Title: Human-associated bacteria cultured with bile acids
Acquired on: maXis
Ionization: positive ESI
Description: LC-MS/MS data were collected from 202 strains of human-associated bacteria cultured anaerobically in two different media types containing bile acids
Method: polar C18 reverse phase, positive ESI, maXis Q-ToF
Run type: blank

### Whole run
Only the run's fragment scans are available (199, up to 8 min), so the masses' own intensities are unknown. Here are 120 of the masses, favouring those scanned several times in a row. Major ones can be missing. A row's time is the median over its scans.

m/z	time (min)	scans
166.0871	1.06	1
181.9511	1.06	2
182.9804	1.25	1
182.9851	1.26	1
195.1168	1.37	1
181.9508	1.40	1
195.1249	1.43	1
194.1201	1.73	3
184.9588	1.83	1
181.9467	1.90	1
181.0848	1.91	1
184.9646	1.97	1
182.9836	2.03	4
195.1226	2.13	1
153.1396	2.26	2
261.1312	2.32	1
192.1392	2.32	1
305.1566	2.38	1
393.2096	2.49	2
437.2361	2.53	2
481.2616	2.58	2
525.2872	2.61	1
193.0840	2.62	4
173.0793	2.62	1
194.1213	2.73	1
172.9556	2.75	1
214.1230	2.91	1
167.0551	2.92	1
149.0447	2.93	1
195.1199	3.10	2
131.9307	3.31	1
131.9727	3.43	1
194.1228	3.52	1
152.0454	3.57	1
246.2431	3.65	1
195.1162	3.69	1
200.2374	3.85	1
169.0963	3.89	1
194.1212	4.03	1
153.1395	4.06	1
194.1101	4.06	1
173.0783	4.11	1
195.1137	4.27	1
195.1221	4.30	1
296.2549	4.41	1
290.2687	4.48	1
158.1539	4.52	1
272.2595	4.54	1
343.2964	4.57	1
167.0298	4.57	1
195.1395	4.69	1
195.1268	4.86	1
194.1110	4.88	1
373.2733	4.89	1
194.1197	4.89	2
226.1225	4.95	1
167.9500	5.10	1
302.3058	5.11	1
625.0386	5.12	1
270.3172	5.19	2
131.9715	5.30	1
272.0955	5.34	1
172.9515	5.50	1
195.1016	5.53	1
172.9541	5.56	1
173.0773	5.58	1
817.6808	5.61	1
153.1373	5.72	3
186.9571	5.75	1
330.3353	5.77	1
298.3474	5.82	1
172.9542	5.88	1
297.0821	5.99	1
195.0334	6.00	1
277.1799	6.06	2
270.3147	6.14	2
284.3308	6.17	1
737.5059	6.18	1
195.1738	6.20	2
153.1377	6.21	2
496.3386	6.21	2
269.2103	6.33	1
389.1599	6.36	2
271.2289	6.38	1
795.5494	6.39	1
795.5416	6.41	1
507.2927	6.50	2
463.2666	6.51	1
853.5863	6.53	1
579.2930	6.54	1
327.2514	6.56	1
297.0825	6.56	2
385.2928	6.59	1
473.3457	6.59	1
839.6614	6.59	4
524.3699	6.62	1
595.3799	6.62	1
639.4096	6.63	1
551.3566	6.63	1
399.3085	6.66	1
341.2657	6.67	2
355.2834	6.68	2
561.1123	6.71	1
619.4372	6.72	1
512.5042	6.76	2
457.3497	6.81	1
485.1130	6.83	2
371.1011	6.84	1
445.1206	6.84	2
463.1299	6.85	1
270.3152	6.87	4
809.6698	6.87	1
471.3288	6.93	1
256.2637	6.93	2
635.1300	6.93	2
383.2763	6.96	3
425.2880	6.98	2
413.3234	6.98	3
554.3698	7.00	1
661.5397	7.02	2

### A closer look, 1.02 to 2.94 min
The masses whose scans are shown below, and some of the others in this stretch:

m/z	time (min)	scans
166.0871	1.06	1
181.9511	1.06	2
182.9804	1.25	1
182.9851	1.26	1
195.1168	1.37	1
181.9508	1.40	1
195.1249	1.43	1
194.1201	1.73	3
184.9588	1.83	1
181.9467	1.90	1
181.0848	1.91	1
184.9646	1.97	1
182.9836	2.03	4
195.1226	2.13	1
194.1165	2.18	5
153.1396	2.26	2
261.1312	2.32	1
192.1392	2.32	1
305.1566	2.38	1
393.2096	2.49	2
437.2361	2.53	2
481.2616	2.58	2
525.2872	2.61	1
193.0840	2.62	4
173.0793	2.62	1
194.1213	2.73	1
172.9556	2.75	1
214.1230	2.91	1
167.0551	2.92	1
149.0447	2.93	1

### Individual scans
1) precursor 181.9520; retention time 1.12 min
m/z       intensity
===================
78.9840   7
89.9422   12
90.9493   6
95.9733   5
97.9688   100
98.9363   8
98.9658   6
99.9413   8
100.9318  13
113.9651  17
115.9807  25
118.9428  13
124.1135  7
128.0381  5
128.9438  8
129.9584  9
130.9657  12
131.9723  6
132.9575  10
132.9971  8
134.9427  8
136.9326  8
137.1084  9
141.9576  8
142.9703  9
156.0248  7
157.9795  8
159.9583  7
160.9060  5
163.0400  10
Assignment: Likely inorganic or metal-containing ion. Confidence 0.65.

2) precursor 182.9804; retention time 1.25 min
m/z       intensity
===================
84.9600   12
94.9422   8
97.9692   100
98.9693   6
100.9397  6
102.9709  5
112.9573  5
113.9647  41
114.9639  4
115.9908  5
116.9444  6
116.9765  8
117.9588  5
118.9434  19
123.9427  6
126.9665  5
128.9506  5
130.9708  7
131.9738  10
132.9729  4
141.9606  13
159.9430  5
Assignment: Likely inorganic or metal-containing ion. Confidence 0.80.

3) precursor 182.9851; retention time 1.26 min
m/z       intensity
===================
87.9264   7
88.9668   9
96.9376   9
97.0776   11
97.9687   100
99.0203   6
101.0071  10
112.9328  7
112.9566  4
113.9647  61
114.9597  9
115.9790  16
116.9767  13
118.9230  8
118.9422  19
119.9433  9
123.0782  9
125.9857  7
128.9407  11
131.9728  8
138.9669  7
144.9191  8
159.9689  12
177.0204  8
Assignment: Likely inorganic or metal-containing ion. Confidence 0.65.

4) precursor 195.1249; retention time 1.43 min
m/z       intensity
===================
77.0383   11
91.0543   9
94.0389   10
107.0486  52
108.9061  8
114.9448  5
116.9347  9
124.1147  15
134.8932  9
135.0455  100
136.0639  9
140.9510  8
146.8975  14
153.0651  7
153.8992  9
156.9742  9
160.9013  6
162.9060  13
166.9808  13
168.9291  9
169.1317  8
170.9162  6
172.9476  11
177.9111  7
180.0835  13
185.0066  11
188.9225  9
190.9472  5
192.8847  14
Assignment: Unknown.

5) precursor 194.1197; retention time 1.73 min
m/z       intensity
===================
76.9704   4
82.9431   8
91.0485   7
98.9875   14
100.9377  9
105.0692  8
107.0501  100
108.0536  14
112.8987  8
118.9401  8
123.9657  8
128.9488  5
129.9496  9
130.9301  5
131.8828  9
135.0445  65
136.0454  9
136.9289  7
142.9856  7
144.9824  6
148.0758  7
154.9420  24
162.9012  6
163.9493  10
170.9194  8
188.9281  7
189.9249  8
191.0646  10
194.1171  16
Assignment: Fragments with one fitting formula: 107.0501 C7H7O+.

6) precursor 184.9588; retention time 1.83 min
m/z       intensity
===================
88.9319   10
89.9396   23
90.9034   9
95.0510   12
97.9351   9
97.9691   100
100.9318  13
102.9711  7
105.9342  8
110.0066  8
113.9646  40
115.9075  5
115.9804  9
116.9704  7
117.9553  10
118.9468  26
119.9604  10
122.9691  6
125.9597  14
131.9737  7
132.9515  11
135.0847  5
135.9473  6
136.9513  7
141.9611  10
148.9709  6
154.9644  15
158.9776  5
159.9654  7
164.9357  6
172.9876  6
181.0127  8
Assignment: Likely inorganic or metal-containing ion. Confidence 0.65.

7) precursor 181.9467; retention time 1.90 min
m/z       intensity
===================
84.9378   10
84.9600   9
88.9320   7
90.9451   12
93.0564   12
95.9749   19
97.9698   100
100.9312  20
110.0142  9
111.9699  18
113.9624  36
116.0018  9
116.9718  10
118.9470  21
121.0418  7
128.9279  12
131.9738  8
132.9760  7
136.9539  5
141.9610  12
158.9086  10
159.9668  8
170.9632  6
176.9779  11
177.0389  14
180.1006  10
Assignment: Likely inorganic or metal-containing ion. Confidence 0.65.

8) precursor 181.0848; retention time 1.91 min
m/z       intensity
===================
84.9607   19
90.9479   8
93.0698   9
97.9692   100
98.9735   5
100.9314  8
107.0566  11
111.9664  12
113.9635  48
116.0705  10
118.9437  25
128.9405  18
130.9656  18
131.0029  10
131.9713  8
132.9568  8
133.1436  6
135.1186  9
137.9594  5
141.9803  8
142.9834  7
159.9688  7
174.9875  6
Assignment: Likely inorganic or metal-containing ion. This scan alone may not settle the call. Confidence 0.69.

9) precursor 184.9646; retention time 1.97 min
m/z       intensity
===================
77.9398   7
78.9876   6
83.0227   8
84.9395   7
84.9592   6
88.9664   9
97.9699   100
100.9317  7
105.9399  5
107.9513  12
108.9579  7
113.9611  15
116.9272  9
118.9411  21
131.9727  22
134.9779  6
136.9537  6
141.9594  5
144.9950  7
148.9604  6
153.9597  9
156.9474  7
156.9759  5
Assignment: Likely inorganic or metal-containing ion. Confidence 0.65.

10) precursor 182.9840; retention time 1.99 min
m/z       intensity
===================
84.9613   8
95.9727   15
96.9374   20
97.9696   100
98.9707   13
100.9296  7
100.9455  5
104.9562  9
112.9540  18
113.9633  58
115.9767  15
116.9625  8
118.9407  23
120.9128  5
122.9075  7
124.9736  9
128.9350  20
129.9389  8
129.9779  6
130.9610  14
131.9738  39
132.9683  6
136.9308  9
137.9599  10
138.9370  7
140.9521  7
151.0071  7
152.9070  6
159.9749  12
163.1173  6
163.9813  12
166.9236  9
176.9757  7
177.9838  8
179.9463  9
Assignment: Likely inorganic or metal-containing ion. Confidence 0.65.

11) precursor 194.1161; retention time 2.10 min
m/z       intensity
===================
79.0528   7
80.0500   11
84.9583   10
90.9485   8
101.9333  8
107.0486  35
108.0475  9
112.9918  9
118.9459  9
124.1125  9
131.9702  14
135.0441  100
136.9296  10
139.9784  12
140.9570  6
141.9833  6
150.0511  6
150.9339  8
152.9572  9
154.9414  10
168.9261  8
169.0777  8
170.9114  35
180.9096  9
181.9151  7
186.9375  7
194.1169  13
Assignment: Fragments with one fitting formula: 124.1125 C8H14N+, 80.0500 C5H6N+.

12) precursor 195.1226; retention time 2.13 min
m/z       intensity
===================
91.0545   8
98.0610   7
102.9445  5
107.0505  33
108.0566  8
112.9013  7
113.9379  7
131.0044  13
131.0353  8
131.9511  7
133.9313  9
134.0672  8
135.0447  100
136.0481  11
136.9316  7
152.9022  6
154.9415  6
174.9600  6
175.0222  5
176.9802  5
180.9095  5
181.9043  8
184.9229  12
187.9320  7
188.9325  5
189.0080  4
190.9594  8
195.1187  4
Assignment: Fragments with one fitting formula: 98.0610 C5H8NO+.

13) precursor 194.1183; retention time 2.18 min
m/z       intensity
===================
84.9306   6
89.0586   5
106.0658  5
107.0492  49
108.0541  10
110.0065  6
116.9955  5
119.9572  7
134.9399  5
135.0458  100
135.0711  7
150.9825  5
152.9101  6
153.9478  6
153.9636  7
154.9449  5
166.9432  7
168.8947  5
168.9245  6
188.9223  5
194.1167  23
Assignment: Ion formula C11H16NO2+; adduct and structure open. This scan alone may not settle the call. Much of the strong signal is not assigned to this ion.

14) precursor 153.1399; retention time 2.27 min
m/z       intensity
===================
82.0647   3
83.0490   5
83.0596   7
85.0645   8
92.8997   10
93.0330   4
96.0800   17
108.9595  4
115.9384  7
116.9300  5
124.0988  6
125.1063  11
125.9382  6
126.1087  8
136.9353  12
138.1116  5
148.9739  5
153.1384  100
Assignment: Fragments with one fitting formula: 82.0647 C5H8N+.

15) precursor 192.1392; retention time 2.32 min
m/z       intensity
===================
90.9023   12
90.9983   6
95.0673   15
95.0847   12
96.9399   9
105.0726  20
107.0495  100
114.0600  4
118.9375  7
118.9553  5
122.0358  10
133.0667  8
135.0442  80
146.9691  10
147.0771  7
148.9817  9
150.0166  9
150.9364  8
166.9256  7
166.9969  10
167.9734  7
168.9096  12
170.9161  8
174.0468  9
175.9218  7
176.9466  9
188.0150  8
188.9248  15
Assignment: Ion formula probably C12H18NO+. This scan alone may not settle the call. Much of the strong signal is not assigned to this ion.

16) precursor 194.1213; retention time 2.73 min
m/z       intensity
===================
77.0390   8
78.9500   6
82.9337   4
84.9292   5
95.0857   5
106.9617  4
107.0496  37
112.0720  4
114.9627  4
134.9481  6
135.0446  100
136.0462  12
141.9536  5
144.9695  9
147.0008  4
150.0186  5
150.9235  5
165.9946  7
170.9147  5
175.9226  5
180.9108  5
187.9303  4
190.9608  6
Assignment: Unassigned.

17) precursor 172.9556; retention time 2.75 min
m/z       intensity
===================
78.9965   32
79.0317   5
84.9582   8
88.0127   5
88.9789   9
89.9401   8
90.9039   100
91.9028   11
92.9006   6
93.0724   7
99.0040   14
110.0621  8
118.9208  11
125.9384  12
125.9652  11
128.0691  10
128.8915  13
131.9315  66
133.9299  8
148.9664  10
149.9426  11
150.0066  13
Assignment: Likely inorganic or metal-containing ion. Confidence 0.65.

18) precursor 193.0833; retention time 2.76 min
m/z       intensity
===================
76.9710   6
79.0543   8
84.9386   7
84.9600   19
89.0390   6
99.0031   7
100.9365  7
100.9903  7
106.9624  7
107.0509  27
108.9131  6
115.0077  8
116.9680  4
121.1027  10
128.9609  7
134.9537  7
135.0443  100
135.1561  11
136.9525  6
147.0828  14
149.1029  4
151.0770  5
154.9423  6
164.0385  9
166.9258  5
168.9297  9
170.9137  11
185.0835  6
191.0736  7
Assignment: Ion formula probably C9H14NaO3+. This ion alone may not settle the call.

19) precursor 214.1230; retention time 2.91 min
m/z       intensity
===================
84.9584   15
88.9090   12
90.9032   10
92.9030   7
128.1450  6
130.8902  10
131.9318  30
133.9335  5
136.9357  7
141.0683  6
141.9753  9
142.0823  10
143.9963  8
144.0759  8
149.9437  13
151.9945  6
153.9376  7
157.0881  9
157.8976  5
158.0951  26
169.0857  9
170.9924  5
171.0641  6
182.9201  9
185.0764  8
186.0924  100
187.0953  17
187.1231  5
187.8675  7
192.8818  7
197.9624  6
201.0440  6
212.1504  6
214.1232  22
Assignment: Ion formula probably C14H16NO+.

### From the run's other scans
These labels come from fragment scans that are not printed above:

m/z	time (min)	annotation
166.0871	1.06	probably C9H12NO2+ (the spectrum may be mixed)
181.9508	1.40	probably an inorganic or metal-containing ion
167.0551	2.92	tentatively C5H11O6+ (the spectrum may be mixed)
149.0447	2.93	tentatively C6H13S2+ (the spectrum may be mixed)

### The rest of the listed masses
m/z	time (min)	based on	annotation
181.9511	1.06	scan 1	probably an inorganic or metal-containing ion
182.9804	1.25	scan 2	probably an inorganic or metal-containing ion
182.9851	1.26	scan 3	probably an inorganic or metal-containing ion
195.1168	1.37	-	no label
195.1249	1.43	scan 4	no label
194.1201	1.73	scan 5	no label
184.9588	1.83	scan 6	probably an inorganic or metal-containing ion
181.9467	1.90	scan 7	probably an inorganic or metal-containing ion
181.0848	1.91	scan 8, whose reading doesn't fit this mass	no label
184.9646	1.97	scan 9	probably an inorganic or metal-containing ion
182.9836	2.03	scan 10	probably an inorganic or metal-containing ion
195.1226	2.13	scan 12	no label
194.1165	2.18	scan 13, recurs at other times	probably C11H16NO2+ (the spectrum may be mixed) (perhaps background, or a peak's tail)
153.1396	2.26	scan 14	no label
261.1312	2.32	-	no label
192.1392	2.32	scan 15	tentatively C12H18NO+ (the spectrum may be mixed)
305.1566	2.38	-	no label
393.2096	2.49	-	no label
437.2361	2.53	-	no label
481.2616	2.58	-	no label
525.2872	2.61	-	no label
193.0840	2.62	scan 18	tentatively C9H14NaO3+
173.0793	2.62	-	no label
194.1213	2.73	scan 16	no label
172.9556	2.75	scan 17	probably an inorganic or metal-containing ion
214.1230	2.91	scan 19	tentatively C14H16NO+